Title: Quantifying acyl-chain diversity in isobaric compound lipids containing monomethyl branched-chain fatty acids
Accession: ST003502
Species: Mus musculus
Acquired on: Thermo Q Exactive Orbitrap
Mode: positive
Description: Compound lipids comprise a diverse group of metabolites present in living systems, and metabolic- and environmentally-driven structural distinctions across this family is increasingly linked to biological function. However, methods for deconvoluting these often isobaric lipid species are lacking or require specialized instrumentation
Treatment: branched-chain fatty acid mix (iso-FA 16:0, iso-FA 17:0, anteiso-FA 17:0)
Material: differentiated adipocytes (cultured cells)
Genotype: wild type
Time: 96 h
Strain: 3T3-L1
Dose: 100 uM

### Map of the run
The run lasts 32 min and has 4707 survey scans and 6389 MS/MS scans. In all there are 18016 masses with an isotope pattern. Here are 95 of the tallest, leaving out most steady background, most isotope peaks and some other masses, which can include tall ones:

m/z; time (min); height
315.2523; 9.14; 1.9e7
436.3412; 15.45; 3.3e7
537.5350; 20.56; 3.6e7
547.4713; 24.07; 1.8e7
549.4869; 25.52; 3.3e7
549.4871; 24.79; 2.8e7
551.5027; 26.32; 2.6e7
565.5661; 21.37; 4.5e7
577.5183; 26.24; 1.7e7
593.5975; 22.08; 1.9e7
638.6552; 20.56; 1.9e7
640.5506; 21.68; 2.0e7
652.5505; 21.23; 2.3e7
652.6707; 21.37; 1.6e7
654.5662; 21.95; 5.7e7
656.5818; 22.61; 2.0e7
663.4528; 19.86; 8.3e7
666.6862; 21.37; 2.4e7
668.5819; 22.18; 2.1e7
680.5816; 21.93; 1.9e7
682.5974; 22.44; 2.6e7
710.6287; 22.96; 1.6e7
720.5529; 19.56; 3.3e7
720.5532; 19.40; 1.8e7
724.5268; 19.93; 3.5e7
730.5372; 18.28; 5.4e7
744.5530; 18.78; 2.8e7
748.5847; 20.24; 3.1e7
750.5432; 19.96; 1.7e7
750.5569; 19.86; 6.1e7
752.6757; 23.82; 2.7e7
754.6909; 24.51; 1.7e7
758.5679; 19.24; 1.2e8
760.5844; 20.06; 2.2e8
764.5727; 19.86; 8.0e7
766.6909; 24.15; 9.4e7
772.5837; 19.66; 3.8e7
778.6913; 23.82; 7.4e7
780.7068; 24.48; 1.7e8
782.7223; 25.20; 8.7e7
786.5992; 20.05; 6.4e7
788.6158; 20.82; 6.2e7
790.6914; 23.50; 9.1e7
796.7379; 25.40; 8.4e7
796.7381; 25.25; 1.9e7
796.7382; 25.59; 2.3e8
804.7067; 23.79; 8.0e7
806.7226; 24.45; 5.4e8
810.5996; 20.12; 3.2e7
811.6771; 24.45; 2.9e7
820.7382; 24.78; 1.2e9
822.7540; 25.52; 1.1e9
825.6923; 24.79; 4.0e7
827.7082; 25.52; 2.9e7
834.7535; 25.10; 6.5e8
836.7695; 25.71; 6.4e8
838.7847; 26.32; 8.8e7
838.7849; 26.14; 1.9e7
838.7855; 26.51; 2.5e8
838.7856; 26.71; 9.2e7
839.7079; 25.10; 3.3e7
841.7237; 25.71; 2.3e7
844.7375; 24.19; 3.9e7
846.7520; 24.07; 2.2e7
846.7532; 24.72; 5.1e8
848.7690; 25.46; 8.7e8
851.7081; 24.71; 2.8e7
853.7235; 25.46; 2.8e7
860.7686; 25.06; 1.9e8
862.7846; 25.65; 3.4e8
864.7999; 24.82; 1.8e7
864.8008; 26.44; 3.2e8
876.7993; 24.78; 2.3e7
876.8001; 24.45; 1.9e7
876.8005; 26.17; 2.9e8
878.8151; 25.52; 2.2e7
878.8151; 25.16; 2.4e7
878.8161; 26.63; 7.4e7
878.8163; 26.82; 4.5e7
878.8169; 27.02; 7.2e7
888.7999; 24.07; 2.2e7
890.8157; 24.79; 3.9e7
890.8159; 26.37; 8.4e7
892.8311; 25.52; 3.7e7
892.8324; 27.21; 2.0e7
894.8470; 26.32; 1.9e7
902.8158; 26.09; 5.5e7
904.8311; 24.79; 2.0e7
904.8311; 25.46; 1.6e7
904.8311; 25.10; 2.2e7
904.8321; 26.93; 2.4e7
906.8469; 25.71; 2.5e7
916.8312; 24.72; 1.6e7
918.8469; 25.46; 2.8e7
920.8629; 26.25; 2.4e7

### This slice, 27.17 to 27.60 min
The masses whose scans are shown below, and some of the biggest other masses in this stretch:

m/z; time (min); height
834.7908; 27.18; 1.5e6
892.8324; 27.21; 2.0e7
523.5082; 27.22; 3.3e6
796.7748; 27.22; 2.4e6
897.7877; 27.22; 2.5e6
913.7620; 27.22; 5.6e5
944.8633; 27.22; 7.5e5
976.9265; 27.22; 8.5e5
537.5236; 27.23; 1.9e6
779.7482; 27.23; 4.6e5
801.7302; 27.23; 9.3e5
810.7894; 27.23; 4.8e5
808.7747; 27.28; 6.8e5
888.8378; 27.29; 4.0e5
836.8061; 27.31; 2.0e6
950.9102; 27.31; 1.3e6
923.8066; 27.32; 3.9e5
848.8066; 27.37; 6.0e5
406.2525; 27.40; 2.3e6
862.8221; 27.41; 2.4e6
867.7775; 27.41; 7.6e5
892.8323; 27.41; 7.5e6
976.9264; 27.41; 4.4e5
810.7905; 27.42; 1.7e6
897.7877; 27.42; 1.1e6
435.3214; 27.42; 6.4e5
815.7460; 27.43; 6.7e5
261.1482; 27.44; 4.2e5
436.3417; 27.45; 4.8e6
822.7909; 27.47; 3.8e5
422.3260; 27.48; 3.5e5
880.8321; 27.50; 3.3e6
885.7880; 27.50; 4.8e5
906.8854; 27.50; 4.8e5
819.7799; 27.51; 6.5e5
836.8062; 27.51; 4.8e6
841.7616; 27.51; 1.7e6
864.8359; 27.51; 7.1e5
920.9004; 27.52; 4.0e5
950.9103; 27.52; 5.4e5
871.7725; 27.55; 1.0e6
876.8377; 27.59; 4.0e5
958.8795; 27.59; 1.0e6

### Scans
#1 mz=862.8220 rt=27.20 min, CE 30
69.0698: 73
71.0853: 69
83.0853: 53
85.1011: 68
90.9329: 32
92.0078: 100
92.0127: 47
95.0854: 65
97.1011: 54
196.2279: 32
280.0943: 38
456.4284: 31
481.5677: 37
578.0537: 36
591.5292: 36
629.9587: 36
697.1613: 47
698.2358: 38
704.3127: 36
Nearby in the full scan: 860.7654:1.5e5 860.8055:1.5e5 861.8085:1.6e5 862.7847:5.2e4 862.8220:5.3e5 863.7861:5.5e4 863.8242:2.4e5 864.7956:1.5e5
Best ion formula, uncertain: C55H108NO5+.

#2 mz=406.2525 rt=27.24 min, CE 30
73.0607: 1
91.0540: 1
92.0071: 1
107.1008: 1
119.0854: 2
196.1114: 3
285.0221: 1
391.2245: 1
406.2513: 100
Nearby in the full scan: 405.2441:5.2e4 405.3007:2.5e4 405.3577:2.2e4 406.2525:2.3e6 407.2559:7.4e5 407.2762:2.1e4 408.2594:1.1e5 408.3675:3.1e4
Tentatively diAMS, CC(C)(c1ccccc1)c1ccc(Nc2ccc(C(C)(C)c3ccccc3)cc2)cc1 (C30H31N, [M+H]+). Estimated probability 0.68. Class: Benzene and substituted derivatives.
Peaks:
  m/z 406.2513 precursor
  m/z 196.1114 C14H14N+
  m/z 119.0854 C9H11+
  m/z 91.0540 C7H7+
Possible structures for C30H31N [M+H]+ (probability):
  diAMS, CC(C)(c1ccccc1)c1ccc(Nc2ccc(C(C)(C)c3ccccc3)cc2)cc1 0.68
  something else 0.32

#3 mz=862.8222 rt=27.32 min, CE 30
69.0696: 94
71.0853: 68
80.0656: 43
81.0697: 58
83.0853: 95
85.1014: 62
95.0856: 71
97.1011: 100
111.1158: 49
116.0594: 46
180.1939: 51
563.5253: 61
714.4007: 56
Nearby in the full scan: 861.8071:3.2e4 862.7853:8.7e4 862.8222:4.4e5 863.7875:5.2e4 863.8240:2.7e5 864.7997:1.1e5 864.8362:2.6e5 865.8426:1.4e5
Best ion formula, uncertain: C55H108NO5+. Estimated probability 0.88. Class: Glycerolipids. This scan alone may not settle the call.
Peaks:
  m/z 111.1158 C8H15+
  m/z 97.1011 C7H13+
  m/z 95.0856 C7H11+
  m/z 85.1014 C6H13+
  m/z 83.0853 C6H11+
  m/z 81.0697 C6H9+
  m/z 71.0853 C5H11+
  m/z 69.0696 C5H9+

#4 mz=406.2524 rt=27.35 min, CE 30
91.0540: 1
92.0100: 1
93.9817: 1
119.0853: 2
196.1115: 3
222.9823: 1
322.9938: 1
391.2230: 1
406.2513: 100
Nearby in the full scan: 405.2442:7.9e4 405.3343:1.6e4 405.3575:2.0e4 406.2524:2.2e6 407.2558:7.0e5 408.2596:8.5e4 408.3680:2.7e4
Tentatively diAMS, CC(C)(c1ccccc1)c1ccc(Nc2ccc(C(C)(C)c3ccccc3)cc2)cc1 (C30H31N, [M+H]+). Estimated probability 0.68. Class: Benzene and substituted derivatives.
Peaks:
  m/z 406.2513 precursor
  m/z 196.1115 C14H14N+
  m/z 119.0853 C9H11+
  m/z 91.0540 C7H7+
Possible structures for C30H31N [M+H]+ (probability):
  diAMS, CC(C)(c1ccccc1)c1ccc(Nc2ccc(C(C)(C)c3ccccc3)cc2)cc1 0.68
  something else 0.32

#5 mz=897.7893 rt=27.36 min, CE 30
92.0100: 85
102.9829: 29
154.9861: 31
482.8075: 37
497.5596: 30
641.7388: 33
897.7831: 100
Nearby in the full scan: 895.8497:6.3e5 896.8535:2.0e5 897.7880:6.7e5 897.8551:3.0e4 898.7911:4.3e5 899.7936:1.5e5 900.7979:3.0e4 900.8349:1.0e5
Ion formula C56H106NaO6+; adduct and structure open. Another ion of the same compound would help confirm this.

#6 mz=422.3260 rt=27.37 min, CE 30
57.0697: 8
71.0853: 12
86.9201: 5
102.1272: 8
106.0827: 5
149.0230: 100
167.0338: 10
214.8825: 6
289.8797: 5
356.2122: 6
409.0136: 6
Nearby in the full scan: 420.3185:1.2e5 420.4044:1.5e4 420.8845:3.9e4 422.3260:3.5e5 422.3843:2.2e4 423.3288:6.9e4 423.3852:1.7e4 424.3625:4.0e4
Likely formula C25H40O4 ([M+NH4]+, ion C25H44NO4+). Estimated probability 0.91.
Peaks:
  m/z 167.0338 C8H7O4+
  m/z 149.0230 C8H5O3+
  m/z 71.0853 C5H11+
  m/z 57.0697 C4H9+

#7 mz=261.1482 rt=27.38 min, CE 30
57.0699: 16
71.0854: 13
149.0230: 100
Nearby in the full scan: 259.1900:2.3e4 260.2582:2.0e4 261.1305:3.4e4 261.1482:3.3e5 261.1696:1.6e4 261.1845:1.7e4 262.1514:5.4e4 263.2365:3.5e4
Ion formula C16H21O3+; adduct and structure open. Estimated probability 1.00.
Peaks:
  m/z 149.0230 C8H5O3+ loss of C8H16
  m/z 71.0854 C5H11+ loss of C11H10O3
  m/z 57.0699 C4H9+

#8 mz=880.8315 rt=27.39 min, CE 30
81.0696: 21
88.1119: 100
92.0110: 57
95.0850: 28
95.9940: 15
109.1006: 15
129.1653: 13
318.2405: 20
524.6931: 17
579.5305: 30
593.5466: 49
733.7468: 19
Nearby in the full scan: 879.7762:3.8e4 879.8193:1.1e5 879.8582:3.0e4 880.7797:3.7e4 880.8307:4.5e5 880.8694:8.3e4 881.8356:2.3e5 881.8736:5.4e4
Ion formula C55H110NO6+; adduct and structure open. Estimated probability 1.00.
Peaks:
  m/z 109.1006 C8H13+
  m/z 95.0850 C7H11+
  m/z 81.0696 C6H9+

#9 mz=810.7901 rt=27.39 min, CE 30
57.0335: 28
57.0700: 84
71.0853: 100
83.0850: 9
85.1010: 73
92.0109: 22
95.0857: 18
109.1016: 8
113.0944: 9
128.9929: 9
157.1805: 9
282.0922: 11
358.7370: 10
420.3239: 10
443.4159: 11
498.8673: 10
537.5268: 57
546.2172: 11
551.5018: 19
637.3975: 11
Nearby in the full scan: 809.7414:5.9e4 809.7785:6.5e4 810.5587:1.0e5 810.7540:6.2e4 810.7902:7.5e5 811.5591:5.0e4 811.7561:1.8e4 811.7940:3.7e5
Best ion formula, uncertain: C51H104NO5+.
Peaks:
  m/z 109.1016 C8H13+
  m/z 95.0857 C7H11+
  m/z 85.1010 C6H13+
  m/z 83.0850 C6H11+
  m/z 71.0853 C5H11+
  m/z 57.0700 C4H9+
  m/z 57.0335 C3H5O+

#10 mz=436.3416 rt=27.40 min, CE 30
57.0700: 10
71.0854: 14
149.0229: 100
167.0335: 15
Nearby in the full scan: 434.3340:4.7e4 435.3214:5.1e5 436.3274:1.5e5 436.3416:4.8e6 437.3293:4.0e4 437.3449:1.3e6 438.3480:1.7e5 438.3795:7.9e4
Likely formula C26H42O4 ([M+NH4]+, ion C26H46NO4+). Estimated probability 0.93. Class: Benzene and substituted derivatives.
Peaks:
  m/z 167.0335 C8H7O4+
  m/z 149.0229 C8H5O3+
  m/z 71.0854 C5H11+
  m/z 57.0700 C4H9+
Possible structures for C26H42O4 [M+NH4]+ (probability):
  Dinonyl phthalate, CCCCCCCCCOC(=O)c1ccccc1C(=O)OCCCCCCCCC 0.11
  Octyl decyl phthalate, CCCCCCCCCCOC(=O)c1ccccc1C(=O)OCCCCCCCC 0.05
  1-O-heptyl 2-O-undecyl benzene-1,2-dicarboxylate, CCCCCCCCCCCOC(=O)c1ccccc1C(=O)OCCCCCCC 0.04
  bis(2-ethylheptyl) benzene-1,2-dicarboxylate, CCCCCC(CC)COC(=O)c1ccccc1C(=O)OCC(CC)CCCCC 0.03
  something else 0.77

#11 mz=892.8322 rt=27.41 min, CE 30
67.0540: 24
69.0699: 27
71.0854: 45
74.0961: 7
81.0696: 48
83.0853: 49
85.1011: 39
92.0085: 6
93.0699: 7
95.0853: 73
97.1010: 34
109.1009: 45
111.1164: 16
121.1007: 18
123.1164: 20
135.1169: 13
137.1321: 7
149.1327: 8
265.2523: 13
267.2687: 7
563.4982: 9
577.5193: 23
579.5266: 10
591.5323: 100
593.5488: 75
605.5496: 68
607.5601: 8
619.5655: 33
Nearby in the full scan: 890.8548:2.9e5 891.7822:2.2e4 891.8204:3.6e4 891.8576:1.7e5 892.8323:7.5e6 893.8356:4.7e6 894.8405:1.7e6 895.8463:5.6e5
Lipid: TG 53:1 (C56H106O6, [M+NH4]+).
Peaks:
  m/z 619.5655 C40H75O4+
  m/z 605.5496 C39H73O4+
  m/z 593.5488 C38H73O4+
  m/z 591.5323 C38H71O4+
  m/z 577.5193 C37H69O4+
  m/z 265.2523 C18H33O+
  m/z 149.1327 C11H17+
  m/z 137.1321 C10H17+
  m/z 135.1169 C10H15+
  m/z 123.1164 C9H15+
  m/z 121.1007 C9H13+
  m/z 111.1164 C8H15+
  m/z 109.1009 C8H13+
  m/z 97.1010 C7H13+
  m/z 95.0853 C7H11+
  m/z 93.0699 C7H9+
  m/z 85.1011 C6H13+
  m/z 83.0853 C6H11+
  m/z 81.0696 C6H9+
  m/z 74.0961 C4H12N+
  m/z 71.0854 C5H11+
  m/z 69.0699 C5H9+
  m/z 67.0540 C5H7+

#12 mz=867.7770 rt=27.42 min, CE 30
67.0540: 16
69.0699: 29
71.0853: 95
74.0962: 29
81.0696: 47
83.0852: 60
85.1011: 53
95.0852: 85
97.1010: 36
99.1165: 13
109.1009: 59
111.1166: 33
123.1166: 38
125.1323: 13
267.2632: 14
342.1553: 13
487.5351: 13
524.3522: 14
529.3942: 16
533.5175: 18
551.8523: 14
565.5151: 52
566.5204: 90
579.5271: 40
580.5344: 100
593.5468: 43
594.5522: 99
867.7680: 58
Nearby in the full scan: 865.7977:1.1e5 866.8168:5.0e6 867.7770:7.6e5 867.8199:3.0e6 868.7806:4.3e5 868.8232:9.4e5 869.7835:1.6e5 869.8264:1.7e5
Low-mass fragments fit 125.1323 C9H17+, 123.1166 C9H15+, 111.1166 C8H15+, 109.1009 C8H13+, 99.1165 C7H15+, 97.1010 C7H13+, 95.0852 C7H11+, 85.1011 C6H13+, 83.0852 C6H11+, 81.0696 C6H9+, 74.0962 C4H12N+, 71.0853 C5H11+, 69.0699 C5H9+, 67.0540 C5H7+. The spectrum may be mixed.

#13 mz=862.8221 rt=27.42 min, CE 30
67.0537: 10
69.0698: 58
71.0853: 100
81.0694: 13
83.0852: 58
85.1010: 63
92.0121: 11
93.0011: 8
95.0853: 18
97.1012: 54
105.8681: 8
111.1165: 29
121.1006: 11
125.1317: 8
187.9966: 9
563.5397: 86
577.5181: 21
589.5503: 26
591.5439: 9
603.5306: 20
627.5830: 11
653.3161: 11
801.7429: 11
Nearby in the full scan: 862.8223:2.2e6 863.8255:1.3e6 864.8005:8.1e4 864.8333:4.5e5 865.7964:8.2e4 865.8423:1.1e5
Best ion formula, uncertain: C55H108NO5+.
Peaks:
  m/z 577.5181 C37H69O4+
  m/z 563.5397 C37H71O3+
  m/z 125.1317 C9H17+
  m/z 121.1006 C9H13+
  m/z 111.1165 C8H15+
  m/z 97.1012 C7H13+
  m/z 95.0853 C7H11+
  m/z 85.1010 C6H13+
  m/z 83.0852 C6H11+
  m/z 81.0694 C6H9+
  m/z 71.0853 C5H11+
  m/z 69.0698 C5H9+
  m/z 67.0537 C5H7+

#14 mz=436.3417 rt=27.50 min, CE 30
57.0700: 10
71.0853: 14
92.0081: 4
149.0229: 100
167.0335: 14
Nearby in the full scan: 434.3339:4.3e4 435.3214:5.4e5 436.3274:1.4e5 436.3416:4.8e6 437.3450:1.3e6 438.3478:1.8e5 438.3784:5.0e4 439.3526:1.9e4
Likely formula C26H42O4 ([M+NH4]+, ion C26H46NO4+). Estimated probability 0.93. Class: Benzene and substituted derivatives.
Peaks:
  m/z 167.0335 C8H7O4+
  m/z 149.0229 C8H5O3+
  m/z 71.0853 C5H11+
  m/z 57.0700 C4H9+
Possible structures for C26H42O4 [M+NH4]+ (probability):
  Dinonyl phthalate, CCCCCCCCCOC(=O)c1ccccc1C(=O)OCCCCCCCCC 0.11
  Octyl decyl phthalate, CCCCCCCCCCOC(=O)c1ccccc1C(=O)OCCCCCCCC 0.05
  1-O-heptyl 2-O-undecyl benzene-1,2-dicarboxylate, CCCCCCCCCCCOC(=O)c1ccccc1C(=O)OCCCCCCC 0.04
  bis(2-ethylheptyl) benzene-1,2-dicarboxylate, CCCCCC(CC)COC(=O)c1ccccc1C(=O)OCC(CC)CCCCC 0.03
  something else 0.77

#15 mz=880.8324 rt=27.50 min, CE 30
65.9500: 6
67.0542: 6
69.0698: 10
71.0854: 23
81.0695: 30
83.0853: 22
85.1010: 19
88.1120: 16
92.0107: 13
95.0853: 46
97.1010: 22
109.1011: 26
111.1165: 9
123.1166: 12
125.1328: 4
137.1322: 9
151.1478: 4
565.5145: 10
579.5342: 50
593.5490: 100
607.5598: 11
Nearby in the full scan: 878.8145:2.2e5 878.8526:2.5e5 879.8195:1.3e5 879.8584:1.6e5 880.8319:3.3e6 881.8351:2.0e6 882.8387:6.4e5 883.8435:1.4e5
Ion formula C55H110NO6+; adduct and structure open. Estimated probability 1.00.
Peaks:
  m/z 593.5490 C38H73O4+
  m/z 579.5342 C37H71O4+
  m/z 151.1478 C11H19+
  m/z 137.1322 C10H17+
  m/z 125.1328 C9H17+
  m/z 123.1166 C9H15+
  m/z 111.1165 C8H15+
  m/z 109.1011 C8H13+
  m/z 97.1010 C7H13+
  m/z 95.0853 C7H11+
  m/z 85.1010 C6H13+
  m/z 83.0853 C6H11+
  m/z 81.0695 C6H9+
  m/z 71.0854 C5H11+
  m/z 69.0698 C5H9+
  m/z 67.0542 C5H7+

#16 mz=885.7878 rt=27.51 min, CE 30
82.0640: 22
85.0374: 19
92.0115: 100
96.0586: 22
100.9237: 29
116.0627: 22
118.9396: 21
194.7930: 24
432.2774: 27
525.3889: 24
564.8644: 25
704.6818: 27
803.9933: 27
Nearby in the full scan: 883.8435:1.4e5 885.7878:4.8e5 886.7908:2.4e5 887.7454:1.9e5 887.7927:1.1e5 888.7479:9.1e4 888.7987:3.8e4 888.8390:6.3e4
Ion formula C55H106NaO6+; adduct and structure open. Another ion of the same compound would help confirm this.

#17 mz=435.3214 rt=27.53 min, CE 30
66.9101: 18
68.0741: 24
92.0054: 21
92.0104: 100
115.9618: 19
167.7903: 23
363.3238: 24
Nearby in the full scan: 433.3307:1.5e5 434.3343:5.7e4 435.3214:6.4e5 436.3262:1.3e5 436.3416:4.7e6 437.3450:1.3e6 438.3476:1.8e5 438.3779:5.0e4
Candidate ion formulas, none certain: C25H43N2O4+ 0.35.

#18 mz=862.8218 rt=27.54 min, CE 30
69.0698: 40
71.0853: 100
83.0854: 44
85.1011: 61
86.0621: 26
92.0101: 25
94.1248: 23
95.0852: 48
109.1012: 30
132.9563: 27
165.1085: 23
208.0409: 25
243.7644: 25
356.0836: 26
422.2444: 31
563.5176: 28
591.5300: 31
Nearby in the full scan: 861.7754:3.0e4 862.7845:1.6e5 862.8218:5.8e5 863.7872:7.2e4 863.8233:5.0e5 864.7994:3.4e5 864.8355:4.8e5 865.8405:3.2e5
Likely formula C55H104O5 ([M+NH4]+, ion C55H108NO5+). Estimated probability 0.77.
Peaks:
  m/z 109.1012 C8H13+
  m/z 95.0852 C7H11+
  m/z 85.1011 C6H13+
  m/z 83.0854 C6H11+
  m/z 71.0853 C5H11+
  m/z 69.0698 C5H9+

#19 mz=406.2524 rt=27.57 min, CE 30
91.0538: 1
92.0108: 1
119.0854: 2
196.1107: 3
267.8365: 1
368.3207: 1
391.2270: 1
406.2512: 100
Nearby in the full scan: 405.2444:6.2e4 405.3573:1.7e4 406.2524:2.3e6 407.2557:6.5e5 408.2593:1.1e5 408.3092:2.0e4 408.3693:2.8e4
Tentatively diAMS, CC(C)(c1ccccc1)c1ccc(Nc2ccc(C(C)(C)c3ccccc3)cc2)cc1 (C30H31N, [M+H]+). Estimated probability 0.68.
Peaks:
  m/z 406.2512 precursor
  m/z 196.1107 C14H14N+
  m/z 119.0854 C9H11+
  m/z 91.0538 C7H7+
Possible structures for C30H31N [M+H]+ (probability):
  diAMS, CC(C)(c1ccccc1)c1ccc(Nc2ccc(C(C)(C)c3ccccc3)cc2)cc1 0.68
  something else 0.32

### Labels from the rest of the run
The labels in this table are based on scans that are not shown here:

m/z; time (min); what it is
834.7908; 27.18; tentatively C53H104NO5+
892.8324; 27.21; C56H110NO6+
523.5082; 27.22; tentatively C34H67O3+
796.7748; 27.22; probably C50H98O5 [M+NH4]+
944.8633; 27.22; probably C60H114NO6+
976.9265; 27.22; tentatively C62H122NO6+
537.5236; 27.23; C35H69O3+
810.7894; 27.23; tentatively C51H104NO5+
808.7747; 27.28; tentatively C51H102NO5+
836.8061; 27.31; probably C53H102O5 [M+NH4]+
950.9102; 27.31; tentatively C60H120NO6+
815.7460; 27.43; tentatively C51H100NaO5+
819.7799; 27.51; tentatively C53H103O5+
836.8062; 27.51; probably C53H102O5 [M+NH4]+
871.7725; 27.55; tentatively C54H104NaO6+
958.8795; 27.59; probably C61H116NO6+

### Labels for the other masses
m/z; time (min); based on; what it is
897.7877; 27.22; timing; probably [M+Na]+ of the molecule that gives 892.8324 (C56H106O6)
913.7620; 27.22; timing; probably [M+K]+ of the molecule that gives 892.8324 (C56H106O6)
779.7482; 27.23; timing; probably [M+H]+ of the molecule that gives 796.7748 (C50H98O5)
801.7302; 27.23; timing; probably [M+Na]+ of the molecule that gives 796.7748 (C50H98O5)
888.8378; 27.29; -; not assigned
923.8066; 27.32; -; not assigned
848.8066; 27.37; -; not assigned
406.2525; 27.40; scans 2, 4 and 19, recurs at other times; tentatively diAMS, C30H31N [M+H]+, usually a lab contaminant (perhaps background, or a peak's tail)
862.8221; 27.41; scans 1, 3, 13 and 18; probably C55H104O5 [M+NH4]+
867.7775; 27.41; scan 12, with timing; probably [M+Na]+ of the molecule that gives 862.8221 (C55H104O5)
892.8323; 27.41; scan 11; TG 53:1, C56H106O6 [M+NH4]+
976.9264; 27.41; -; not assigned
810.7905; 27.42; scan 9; tentatively C51H104NO5+
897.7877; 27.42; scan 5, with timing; probably [M+Na]+ of the molecule that gives 892.8323 (TG 53:1)
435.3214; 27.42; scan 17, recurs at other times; not assigned (perhaps background, or a peak's tail)
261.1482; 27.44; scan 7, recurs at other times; C16H21O3+ (perhaps background, or a peak's tail)
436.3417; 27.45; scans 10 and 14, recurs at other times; probably C26H42O4 [M+NH4]+ (perhaps background, or a peak's tail)
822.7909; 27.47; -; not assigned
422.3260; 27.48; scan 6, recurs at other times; probably C25H40O4 [M+NH4]+ (perhaps background, or a peak's tail)
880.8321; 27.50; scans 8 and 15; C55H110NO6+
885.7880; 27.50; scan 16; probably C55H106NaO6+
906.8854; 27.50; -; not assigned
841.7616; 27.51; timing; probably [M+Na]+ of the molecule that gives 836.8062 (C53H102O5)
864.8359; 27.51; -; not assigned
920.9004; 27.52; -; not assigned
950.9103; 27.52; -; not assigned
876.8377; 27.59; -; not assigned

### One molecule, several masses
- At 27.21 min, 3 masses probably come from one molecule, C56H106O6: 892.8324 [M+NH4]+, 897.7877 [M+Na]+ and 913.7620 [M+K]+.
- At 27.22 min, 3 masses probably come from one molecule, C50H98O5: 796.7748 [M+NH4]+, 779.7482 [M+H]+ and 801.7302 [M+Na]+.
- At 27.41 min, 2 masses probably come from one molecule, TG 53:1 (C56H106O6): 892.8323 [M+NH4]+ and 897.7877 [M+Na]+.
- At 27.41 min, 2 masses probably come from one molecule, C55H104O5: 862.8221 [M+NH4]+ and 867.7775 [M+Na]+.
- At 27.51 min, 2 masses probably come from one molecule, C53H102O5: 836.8062 [M+NH4]+ and 841.7616 [M+Na]+.